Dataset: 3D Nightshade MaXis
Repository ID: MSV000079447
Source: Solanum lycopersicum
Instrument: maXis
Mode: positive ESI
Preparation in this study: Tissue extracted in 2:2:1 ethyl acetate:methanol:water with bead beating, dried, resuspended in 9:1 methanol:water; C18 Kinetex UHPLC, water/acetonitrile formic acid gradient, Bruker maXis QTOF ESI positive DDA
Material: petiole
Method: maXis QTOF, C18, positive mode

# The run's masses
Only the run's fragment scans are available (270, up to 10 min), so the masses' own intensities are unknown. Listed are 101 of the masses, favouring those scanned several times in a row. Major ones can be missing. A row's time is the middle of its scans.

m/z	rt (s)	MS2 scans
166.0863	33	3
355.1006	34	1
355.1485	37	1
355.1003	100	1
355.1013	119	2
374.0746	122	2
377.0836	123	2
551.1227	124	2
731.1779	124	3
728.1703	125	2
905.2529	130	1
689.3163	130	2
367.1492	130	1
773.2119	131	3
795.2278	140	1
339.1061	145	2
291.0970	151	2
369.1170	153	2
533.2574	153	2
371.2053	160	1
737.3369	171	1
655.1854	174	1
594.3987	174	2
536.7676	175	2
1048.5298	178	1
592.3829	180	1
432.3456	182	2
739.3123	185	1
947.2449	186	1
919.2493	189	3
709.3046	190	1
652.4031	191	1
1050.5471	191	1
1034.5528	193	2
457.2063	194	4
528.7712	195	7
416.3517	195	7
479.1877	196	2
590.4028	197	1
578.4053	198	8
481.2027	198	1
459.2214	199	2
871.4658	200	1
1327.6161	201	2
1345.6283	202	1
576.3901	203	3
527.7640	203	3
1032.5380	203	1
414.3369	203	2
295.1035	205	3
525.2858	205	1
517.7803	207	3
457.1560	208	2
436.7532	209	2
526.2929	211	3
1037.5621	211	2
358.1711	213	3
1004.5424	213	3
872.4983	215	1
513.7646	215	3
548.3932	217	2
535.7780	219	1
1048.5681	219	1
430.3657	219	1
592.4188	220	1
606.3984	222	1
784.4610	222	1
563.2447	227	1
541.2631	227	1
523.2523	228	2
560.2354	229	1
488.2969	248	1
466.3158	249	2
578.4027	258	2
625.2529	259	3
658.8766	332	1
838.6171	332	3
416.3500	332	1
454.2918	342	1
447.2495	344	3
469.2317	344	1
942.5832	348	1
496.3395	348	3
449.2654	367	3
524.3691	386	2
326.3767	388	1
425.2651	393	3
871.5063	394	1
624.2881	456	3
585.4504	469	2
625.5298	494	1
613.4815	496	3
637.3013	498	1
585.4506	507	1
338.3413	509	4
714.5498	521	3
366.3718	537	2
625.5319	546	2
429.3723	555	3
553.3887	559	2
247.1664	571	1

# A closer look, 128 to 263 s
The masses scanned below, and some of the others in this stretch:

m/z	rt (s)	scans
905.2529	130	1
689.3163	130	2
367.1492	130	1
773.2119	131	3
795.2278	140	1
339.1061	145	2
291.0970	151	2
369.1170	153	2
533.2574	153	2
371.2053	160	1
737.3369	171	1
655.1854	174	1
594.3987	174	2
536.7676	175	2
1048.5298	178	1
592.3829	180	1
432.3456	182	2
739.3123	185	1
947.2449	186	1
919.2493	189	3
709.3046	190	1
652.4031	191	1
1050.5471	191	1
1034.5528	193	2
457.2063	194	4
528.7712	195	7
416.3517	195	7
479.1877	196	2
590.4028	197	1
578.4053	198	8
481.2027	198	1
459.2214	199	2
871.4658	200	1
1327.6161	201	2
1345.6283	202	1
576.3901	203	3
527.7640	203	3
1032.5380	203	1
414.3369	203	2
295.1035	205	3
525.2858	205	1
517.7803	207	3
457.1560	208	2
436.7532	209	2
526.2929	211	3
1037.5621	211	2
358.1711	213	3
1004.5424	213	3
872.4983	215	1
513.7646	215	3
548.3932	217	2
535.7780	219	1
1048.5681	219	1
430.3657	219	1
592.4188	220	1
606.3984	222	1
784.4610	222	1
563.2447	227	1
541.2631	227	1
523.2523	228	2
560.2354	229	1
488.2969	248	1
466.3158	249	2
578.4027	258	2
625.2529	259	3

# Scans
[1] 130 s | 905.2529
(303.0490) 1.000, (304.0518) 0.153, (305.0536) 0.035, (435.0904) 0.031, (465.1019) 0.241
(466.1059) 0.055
Composition C38H49O25+; not identified further. (p = 0.99) Class: Flavonoids.

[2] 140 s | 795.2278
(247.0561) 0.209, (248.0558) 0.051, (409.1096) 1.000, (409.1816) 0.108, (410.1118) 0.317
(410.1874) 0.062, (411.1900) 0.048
Composition C34H44NaO20+; not identified further. (p = 0.97)

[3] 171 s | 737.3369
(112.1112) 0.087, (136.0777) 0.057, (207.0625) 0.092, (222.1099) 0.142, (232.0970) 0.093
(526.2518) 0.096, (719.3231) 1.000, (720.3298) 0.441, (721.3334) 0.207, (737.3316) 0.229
Best formula C39H46F2N4O8 as [M+H]+; not identified further.

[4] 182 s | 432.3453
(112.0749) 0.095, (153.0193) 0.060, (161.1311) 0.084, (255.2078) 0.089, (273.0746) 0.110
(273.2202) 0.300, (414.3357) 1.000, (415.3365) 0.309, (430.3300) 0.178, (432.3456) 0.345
Neutral losses: H2O to 414.3357. [M+H]+ of C27H45NO3; a weak lead is CC1CNC2C(C)C3C(CC4C5CCC6CC(O)CCC6(C)C5CCC43C)OC2(O)C1 or something close to it. (p = 0.51).
Structure candidates for C27H45NO3 [M+H]+, most likely first: CC1CNC2C(C)C3C(CC4C5CCC6CC(O)CCC6(C)C5CCC43C)OC2(O)C1, p=35%; CC1CNC2(CC1O)OC1CC3C4CCC5CC(O)CCC5(C)C4CCC3(C)C1C2C, p=6%; Peimine, CC1CCC2N(C1)CC1C3CC4C(CC(O)C5CC(O)CCC54C)C3CCC1C2(C)O, p=3%; something else, p=56%

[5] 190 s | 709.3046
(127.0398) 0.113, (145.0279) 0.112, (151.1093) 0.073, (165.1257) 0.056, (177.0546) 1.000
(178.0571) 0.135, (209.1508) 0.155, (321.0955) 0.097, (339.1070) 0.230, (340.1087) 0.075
Tentative composition C35H49O15+. (p = 0.76)

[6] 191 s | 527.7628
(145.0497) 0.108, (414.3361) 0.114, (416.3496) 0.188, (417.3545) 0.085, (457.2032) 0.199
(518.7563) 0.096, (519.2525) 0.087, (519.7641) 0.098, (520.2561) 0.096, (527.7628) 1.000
No confident formula. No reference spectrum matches.

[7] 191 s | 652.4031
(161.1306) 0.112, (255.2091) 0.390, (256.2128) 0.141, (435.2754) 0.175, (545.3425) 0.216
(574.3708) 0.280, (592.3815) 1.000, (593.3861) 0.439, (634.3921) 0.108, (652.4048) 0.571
Neutral losses: H2O to 634.3921, C2H4O2 to 592.3815. Ion C35H58NO10+, likely [M+H]+ of C35H57NO10; structure open. (p = 0.85).
Structure candidates for C35H57NO10 [M+H]+, most likely first: CC(=O)OC1CC(CO)CNC12OC1CC3C4CCC5CC(OC6OC(CO)C(O)C(O)C6O)CCC5(C)C4CCC3(C)C1C2C (in silico), p=21%; something else, p=79%

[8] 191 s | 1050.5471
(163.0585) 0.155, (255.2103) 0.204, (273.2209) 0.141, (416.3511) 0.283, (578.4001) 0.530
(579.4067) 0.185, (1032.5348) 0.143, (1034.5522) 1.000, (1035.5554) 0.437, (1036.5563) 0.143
Neutral losses: H2O to 1032.5348. Ion C50H84NO22+, likely [M+H]+ of C50H83NO22; structure open. (p = 0.93).
Structure candidates for C50H83NO22 [M+H]+, most likely first: CC1CCC2(NC1)OC1CC3C4CCC5CC(OC6OC(CO)C(OC7OC(CO)C(O)C(OC8OC(O)C(O)C(O)C8O)C7OC7OC(CO)C(O)C(O)C7O)C(O)C6O)CCC5(C)C4CCC3(C)C1C2C (in silico), p=11%; CC1CCC2(CC3OC4C5CCC6CC(OC7OC(CO)C(OC8C(CO)OC(O)C(OOC9OC(CO)C(O)C(O)C9O)C8OC8CC(O)C(O)C(O)O8)C(O)C7O)CCC6(C)C5CCC4(C)C3C2C)NC1, p=9%; Lycoperoside H, CC1CNC2C(C)C3C(CC4C5CCC6CC(OC7OC(CO)C(OC8OC(CO)C(O)C(OC9OCC(O)C(O)C9O)C8OC8OC(CO)C(O)C(O)C8O)C(O)C7O)CCC6(C)C5CCC43C)OC2(O)C1, p=6%; something else, p=74%

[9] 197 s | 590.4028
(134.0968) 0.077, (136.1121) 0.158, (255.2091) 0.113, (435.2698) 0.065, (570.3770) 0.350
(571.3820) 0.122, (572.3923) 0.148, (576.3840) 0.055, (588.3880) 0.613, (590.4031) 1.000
Neutral losses: H2O to 572.3923. Small ions: 136.1121 C9H14N+, 134.0968 C9H12N+. Formula candidates: C32H57NNaO7+ 0.23. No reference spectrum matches.

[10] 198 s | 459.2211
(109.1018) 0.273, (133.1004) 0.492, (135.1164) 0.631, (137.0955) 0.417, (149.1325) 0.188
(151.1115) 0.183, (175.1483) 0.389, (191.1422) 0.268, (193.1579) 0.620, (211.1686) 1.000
Ion C22H35O10+, likely [M+H]+ of C22H34O10; structure open. (p = 0.95).
Structure candidates for C22H34O10 [M+H]+, most likely first: CC1=CC(=O)CC(C)(C)C1CCC(C)OC1OC(COC(=O)CC(=O)O)C(O)C(O)C1O, p=12%; something else, p=88%

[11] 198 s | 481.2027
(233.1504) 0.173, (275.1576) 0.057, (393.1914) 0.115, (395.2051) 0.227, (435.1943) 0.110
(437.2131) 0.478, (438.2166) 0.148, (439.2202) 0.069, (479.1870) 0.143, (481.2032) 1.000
Elutes with scan 10, and the two masses fit one molecule, C22H34O10, as [M+H]+ there and [M+Na]+ here. So this ion is probably C22H34NaO10+.

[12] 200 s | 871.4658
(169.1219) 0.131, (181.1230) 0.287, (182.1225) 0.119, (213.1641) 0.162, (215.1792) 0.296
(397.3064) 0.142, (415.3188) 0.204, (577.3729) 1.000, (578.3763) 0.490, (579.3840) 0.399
Ion C44H71O17+, likely [M+H]+ of C44H70O17; structure open. A better scan would help confirm this. (p = 0.72).
Structure candidates for C44H70O17 [M+H]+, most likely first: CC1=C(CCC(C)COC2OC(CO)C(O)C(O)C2O)OC2CC3C4CC=C5CC(OC6OC(CO)C(OC7OCC(O)C(O)C7O)C(O)C6O)CCC5(C)C4CCC3(C)C12, p=4%; Capsicoside C3, CC1CCC2(OC1)OC1CC3C4CC=C5CC(OC6OC(CO)C(OC7OC(CO)C(O)C(OC8OCC(O)C(O)C8O)C7O)C(O)C6O)CCC5(C)C4CCC3(C)C1C2C, p=4%; CC1CCC2(OC1)OC1CC3C4CC=C5CC(OC6OC(CO)C(OC7OC(COC8OCC(O)C(O)C8O)C(O)C(O)C7O)C(O)C6O)CCC5(C)C4CCC3(C)C1C2C (in silico), p=3%; something else, p=89%

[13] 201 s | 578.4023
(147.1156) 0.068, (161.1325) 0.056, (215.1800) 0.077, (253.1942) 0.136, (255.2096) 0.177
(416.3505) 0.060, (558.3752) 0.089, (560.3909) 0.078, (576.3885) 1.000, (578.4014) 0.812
Composition C33H56NO7+; not identified further.

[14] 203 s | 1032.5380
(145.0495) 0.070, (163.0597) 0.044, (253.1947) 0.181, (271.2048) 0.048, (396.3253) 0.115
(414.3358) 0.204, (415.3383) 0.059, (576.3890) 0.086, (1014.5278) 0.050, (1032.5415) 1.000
Neutral losses: H2O to 1014.5278. Likely Dehydrotomatine, CC1CCC2(NC1)OC1CC3C4CC=C5CC(OC6OC(CO)C(OC7OC(CO)C(O)C(OC8OCC(O)C(O)C8O)C7OC7OC(CO)C(O)C(O)C7O)C(O)C6O)CCC5(C)C4CCC3(C)C1C2C or a close isomer (C50H81NO21, [M+H]+). (p = 0.76).
Structure candidates for C50H81NO21 [M+H]+, most likely first: Dehydrotomatine, CC1CCC2(NC1)OC1CC3C4CC=C5CC(OC6OC(CO)C(OC7OC(CO)C(O)C(OC8OCC(O)C(O)C8O)C7OC7OC(CO)C(O)C(O)C7O)C(O)C6O)CCC5(C)C4CCC3(C)C1C2C, p=44%; something else, p=56%

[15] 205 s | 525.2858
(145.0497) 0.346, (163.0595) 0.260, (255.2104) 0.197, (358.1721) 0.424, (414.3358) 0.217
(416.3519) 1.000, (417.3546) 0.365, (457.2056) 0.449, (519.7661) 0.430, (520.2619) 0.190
No confident formula. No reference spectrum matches.

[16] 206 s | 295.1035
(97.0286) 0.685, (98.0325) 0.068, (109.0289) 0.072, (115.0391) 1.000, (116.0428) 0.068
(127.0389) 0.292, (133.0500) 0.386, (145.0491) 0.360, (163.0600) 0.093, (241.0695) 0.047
Neutral losses: C6H10O5 to 133.0500. Ion C11H19O9+, likely [M+H]+ of C11H18O9; structure open. (p = 0.82).
Structure candidates for C11H20O10 [M+H-H2O]+, most likely first: Vicianose, OC1COC(OCC2OC(O)C(O)C(O)C2O)C(O)C1O, p=12%; something else, p=88%

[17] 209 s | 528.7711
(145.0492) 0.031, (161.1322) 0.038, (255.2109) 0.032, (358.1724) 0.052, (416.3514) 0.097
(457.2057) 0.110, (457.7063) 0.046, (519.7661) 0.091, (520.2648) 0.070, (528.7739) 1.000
Small ions: 161.1322 C12H17+. No confident formula. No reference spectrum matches.

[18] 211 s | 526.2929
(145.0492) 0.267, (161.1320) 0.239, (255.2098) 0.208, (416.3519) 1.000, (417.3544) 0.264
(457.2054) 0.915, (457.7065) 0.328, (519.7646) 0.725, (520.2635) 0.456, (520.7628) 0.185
Small ions: 161.1320 C12H17+. No confident formula. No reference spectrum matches.

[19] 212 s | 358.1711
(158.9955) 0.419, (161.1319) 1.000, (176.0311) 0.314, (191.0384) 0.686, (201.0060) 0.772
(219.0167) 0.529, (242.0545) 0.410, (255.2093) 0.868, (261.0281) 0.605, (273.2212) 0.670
Small ions: 161.1319 C12H17+. No confident formula. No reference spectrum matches.

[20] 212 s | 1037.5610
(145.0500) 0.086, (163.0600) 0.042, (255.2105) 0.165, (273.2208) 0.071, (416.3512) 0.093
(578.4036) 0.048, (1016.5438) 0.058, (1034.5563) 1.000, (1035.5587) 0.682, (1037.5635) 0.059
Ion C49H85N2O21+, likely [M+NH4]+ of C49H81NO21; structure open. Some main peaks are unassigned, so the spectrum may be mixed.

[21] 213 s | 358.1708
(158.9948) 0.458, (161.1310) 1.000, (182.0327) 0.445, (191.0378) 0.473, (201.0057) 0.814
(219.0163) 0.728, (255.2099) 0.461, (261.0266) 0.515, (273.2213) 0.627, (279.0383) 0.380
No confident formula. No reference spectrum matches.

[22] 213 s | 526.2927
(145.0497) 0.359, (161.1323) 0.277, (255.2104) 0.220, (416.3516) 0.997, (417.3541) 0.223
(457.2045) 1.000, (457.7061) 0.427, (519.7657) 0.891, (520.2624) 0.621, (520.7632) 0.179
Small ions: 161.1323 C12H17+. No confident formula. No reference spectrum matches.

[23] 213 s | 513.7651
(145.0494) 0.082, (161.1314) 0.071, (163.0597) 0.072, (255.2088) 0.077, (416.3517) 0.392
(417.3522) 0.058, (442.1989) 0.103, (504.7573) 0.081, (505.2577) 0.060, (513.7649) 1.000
No confident formula. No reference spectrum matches.

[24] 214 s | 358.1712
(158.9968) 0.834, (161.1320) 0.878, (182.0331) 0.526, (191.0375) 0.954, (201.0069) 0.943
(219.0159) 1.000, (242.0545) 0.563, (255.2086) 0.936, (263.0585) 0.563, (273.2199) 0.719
Small ions: 161.1320 C12H17+. No confident formula. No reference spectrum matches.

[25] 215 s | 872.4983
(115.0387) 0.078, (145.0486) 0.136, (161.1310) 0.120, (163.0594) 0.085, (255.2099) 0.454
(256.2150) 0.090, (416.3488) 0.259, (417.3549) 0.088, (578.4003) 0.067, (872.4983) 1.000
Ion C44H74NO16+, likely [M+H]+ of C44H73NO16; structure open. (p = 0.97).
Structure candidates for C44H73NO16 [M+H]+, most likely first: CC1CCC2(NC1)OC1CC3C4CCC5CC(OC6OC(CO)C(OC7OC(CO)C(O)C(O)C7OC7OCC(O)C(O)C7O)C(O)C6O)CCC5(C)C4CCC3(C)C1C2C, p=7%; CC1CCC2(NC1)OC1CC3C4CCC5CC(OC6OC(CO)C(O)C(OC7OCC(O)C(O)C7O)C6OC6OC(CO)C(O)C(O)C6O)CCC5(C)C4CCC3(C)C1C2C (in silico), p=3%; something else, p=90%

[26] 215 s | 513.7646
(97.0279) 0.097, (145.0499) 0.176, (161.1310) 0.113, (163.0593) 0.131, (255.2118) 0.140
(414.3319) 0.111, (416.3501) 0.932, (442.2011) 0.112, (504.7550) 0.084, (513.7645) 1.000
No confident formula. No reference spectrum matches.

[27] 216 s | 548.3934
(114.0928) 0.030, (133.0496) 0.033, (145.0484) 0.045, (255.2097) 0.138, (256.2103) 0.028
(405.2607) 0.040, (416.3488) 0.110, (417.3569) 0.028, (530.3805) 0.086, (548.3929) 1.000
Tentative composition C32H54NO6+. (p = 0.87)

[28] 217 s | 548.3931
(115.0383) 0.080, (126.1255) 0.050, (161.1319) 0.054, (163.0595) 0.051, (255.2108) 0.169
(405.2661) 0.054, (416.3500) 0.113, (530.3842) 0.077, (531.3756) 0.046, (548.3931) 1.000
Neutral losses: H2O to 530.3842, C5H8O4 to 416.3500. Ion C32H54NO6+, likely [M+H]+ of C32H53NO6; structure open. (p = 0.86). Class: Steroids and steroid derivatives.
Structure candidates for C32H53NO6 [M+H]+, most likely first: CC1CCC2(NC1)OC1CC3C4CCC5CC(OC6OCC(O)C(O)C6O)CCC5(C)C4CCC3(C)C1C2C (in silico), p=17%; something else, p=83%

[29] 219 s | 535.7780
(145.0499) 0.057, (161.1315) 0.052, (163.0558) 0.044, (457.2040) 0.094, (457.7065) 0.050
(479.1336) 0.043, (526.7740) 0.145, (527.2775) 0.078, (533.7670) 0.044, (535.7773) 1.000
Small ions: 161.1315 C12H17+. No confident formula. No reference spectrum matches.

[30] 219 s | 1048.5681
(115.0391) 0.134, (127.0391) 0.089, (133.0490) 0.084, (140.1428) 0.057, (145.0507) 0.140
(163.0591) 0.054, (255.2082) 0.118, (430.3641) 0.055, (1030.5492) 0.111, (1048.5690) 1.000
Tentative composition C51H86NO21+.

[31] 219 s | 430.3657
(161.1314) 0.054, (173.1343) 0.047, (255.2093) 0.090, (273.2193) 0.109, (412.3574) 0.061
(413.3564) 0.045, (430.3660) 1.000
Ion C28H48NO2+, likely [M+H]+ of C28H47NO2; structure open. (p = 0.96).
Structure candidates for C28H47NO2 [M+H]+, most likely first: 28-Methylspirosolan-3-ol, CC1CCC2(OC3CC4C5CCC6CC(O)CCC6(C)C5CCC4(C)C3C2C)N(C)C1, p=45%; COC1CCC2(C)C(CCC3C2CCC2(C)C3CC3OC4(CCC(C)CN4)C(C)C32)C1, p=21%; CC(CN)CCC12CC1(C)C1C(CC3C4CCC5CC(O)CCC5(C)C4CCC31C)O2, p=5%; CCC1C2C(CC3C4CCC5CC(O)CCC5(C)C4CCC32C)OC12CCC(C)CN2, p=5%; something else, p=24%

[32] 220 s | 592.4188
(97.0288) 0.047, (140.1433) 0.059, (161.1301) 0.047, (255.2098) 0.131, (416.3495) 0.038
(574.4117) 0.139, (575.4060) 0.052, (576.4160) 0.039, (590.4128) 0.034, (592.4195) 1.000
Ion C34H58NO7+, likely [M+H]+ of C34H57NO7; structure open. (p = 0.87). Class: Steroids and steroid derivatives.
Structure candidates for C34H57NO7 [M+H]+, most likely first: CC1CCC2(OC3CC4C5CCC6CC(OC7OC(CO)C(O)C(O)C7O)CCC6(C)C5CCC4(C)C3C2C)N(C)C1 (in silico), p=18%; something else, p=82%

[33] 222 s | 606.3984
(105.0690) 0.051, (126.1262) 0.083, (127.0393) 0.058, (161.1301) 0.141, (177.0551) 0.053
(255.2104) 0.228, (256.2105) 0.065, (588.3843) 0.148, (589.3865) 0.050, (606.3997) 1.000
Tentative composition C34H56NO8+. A better scan would help confirm this.

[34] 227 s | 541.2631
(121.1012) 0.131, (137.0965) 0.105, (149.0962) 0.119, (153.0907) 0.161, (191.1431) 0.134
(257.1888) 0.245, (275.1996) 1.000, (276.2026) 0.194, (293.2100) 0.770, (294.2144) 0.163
Ion C27H41O11+, likely [M+H]+ of C27H40O11; structure open. (p = 0.78)

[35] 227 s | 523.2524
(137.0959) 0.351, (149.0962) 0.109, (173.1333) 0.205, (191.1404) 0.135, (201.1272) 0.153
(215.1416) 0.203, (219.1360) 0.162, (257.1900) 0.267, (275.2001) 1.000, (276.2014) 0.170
Appears at about the same time as scan 34, and together they fit one molecule, C27H40O11, as [M+H]+ there and [M+H-H2O]+ here. The ion is then C27H39O10+.
Structure candidates for C27H38O10 [M+H]+, most likely first: CC(C=CC1=C(C)C(=O)CCC1(C)C)=CC=CC(C)OC1OC(COC(=O)CC(=O)O)C(O)C(O)C1O (in silico), p=12%; something else, p=88%

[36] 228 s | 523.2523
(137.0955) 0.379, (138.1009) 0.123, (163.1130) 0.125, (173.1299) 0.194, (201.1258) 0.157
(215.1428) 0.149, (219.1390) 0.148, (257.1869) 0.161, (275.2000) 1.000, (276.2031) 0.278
Appears at about the same time as scan 34, and the two masses fit one molecule, C27H40O11, as [M+H]+ there and [M+H-H2O]+ here. So this ion is probably C27H39O10+.

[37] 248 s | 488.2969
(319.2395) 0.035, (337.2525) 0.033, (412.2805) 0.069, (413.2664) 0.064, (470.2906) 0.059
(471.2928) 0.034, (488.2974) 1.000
Neutral losses: C2H5NO2 to 413.2664. [M+Na]+ of C26H43NO6; best candidate, uncertain: glycocholic acid, CC(CCC(=O)NCC(=O)O)C1CCC2C3C(O)CC4CC(O)CCC4(C)C3CC(O)C12C. (p = 0.58). Class: Steroids and steroid derivatives.
Structure candidates for C26H43NO6 [M+Na]+, most likely first: glycocholic acid, CC(CCC(=O)NCC(=O)O)C1CCC2C3C(O)CC4CC(O)CCC4(C)C3CC(O)C12C, p=58%; CC(CCC(=O)NCC(=O)O)C1CCC2C3CC(O)C4CC(O)CCC4(C)C3CC(O)C12C, p=4%; something else, p=38%

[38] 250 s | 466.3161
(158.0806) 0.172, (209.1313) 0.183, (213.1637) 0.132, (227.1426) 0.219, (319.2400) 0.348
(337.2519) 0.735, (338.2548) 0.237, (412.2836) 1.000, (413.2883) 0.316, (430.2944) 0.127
Elutes with scan 37, and together they fit one molecule, C26H43NO6, as [M+Na]+ there and [M+H]+ here. [M+H]+ of glycocholic acid (C26H43NO6); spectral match. CC(CCC(=O)NCC(=O)O)C1CCC2C3C(O)CC4CC(O)CCC4(C)C3CC(O)C12C Isomers are not excluded.

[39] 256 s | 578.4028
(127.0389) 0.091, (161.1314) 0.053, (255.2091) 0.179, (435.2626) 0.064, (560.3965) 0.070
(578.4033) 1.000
Tentative composition C33H56NO7+. (p = 0.85)

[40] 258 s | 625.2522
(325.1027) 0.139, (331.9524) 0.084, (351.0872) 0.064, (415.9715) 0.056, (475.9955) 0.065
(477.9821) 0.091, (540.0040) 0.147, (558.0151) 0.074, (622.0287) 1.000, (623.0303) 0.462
Tentative composition C36H37N2O8+. A better scan would help confirm this. Some main peaks are unassigned, so the spectrum may be mixed.

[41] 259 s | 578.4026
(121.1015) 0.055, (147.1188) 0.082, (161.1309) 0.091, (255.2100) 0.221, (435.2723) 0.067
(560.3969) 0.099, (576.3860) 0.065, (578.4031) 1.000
[M+H]+ of C33H55NO7; a weak lead is CC1CCC2(NC1)OC1CC3C4CCC5CC(OC6OC(CO)C(O)C(O)C6O)CCC5(C)C4CCC3(C)C1C2C or something close to it. (p = 0.52).
Structure candidates for C33H55NO7 [M+H]+, most likely first: CC1CCC2(NC1)OC1CC3C4CCC5CC(OC6OC(CO)C(O)C(O)C6O)CCC5(C)C4CCC3(C)C1C2C, p=35%; Capsicastrine, CC1CCC(C(C)C2C(O)CC3C4CC=C5CC(OC6OC(CO)C(O)C(O)C6O)CCC5(C)C4CCC32C)NC1, p=6%; something else, p=59%

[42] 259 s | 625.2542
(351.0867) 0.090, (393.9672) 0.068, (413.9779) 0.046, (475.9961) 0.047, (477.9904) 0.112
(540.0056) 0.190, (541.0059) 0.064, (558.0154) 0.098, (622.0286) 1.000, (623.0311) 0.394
Tentative composition C36H37N2O8+. Some main peaks are unassigned, so the spectrum may be mixed.

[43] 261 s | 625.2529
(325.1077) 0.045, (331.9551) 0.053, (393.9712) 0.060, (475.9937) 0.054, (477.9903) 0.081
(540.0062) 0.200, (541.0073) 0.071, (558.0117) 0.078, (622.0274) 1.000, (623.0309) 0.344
Tentative composition C36H37N2O8+. Some main peaks are unassigned, so the spectrum may be mixed.

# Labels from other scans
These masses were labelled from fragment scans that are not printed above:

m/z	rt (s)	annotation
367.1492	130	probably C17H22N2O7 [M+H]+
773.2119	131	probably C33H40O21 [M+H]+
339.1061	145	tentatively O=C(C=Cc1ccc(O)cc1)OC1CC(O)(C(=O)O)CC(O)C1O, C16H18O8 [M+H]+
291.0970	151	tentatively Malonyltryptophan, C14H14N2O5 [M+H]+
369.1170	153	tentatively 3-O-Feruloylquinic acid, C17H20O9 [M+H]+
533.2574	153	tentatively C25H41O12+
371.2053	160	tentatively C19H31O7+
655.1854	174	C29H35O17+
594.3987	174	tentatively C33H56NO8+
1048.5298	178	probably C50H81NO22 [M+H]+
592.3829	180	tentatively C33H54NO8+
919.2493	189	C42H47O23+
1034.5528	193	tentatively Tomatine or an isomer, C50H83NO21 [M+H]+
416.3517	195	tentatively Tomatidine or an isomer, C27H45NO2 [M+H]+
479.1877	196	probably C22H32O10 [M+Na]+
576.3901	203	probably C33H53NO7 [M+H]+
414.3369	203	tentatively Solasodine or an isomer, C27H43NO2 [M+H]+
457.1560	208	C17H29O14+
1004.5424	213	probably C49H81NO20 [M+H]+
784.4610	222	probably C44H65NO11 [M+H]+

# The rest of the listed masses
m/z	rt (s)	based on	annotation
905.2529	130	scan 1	C38H49O25+
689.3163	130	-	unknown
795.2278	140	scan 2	C34H44NaO20+
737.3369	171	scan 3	probably C39H46F2N4O8 [M+H]+
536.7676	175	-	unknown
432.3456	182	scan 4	tentatively CC1CNC2C(C)C3C(CC4C5CCC6CC(O)CCC6(C)C5CCC43C)OC2(O)C1 or an isomer, C27H45NO3 [M+H]+
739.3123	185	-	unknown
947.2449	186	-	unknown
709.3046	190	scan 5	tentatively C35H49O15+
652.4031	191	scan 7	probably C35H57NO10 [M+H]+
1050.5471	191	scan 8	probably C50H83NO22 [M+H]+
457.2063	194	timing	probably [M+H]+ of the molecule that gives 479.1877 (C22H32O10)
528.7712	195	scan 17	unknown
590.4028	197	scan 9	unknown
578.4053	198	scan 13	probably C33H56NO7+
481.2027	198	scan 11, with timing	probably [M+Na]+ of the molecule that gives 459.2214 (C22H34O10)
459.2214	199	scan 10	probably C22H34O10 [M+H]+
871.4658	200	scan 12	probably C44H70O17 [M+H]+
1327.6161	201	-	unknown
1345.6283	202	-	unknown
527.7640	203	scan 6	unknown
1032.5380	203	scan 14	likely Dehydrotomatine or an isomer, C50H81NO21 [M+H]+
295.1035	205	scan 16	probably C11H18O9 [M+H]+
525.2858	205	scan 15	unknown
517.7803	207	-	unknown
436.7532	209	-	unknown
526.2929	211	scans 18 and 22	unknown
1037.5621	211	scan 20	probably C49H81NO21 [M+NH4]+ (the spectrum may be mixed)
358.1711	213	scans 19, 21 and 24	unknown
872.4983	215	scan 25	probably C44H73NO16 [M+H]+
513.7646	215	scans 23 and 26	unknown
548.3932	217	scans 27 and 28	probably C32H53NO6 [M+H]+
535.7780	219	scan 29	unknown
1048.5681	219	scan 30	tentatively C51H86NO21+
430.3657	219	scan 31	probably C28H47NO2 [M+H]+
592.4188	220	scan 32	probably C34H57NO7 [M+H]+
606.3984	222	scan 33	tentatively C34H56NO8+
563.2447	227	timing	probably [M+Na]+ of the molecule that gives 541.2631 (C27H40O11)
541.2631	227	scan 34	probably C27H40O11 [M+H]+
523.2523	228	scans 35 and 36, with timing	probably [M+H-H2O]+ of the molecule that gives 541.2631 (C27H40O11)
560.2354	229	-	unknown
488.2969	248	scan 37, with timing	probably [M+Na]+ of the molecule that gives 466.3158 (putatively glycocholic acid)
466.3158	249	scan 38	putatively glycocholic acid, C26H43NO6 [M+H]+
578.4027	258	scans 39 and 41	tentatively CC1CCC2(NC1)OC1CC3C4CCC5CC(OC6OC(CO)C(O)C(O)C6O)CCC5(C)C4CCC3(C)C1C2C or an isomer, C33H55NO7 [M+H]+
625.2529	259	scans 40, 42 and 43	tentatively C36H37N2O8+ (the spectrum may be mixed)

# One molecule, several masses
- At 196 s, 2 masses probably come from one molecule, C22H32O10: 479.1877 [M+Na]+ and 457.2063 [M+H]+.
- At 199 s, 2 masses probably come from one molecule, C22H34O10: 459.2214 [M+H]+ and 481.2027 [M+Na]+.
- At 227 s, 3 masses probably come from one molecule, C27H40O11: 541.2631 [M+H]+, 563.2447 [M+Na]+ and 523.2523 [M+H-H2O]+.
- At 249 s, 2 masses probably come from one molecule, putatively glycocholic acid (C26H43NO6): 466.3158 [M+H]+ and 488.2969 [M+Na]+.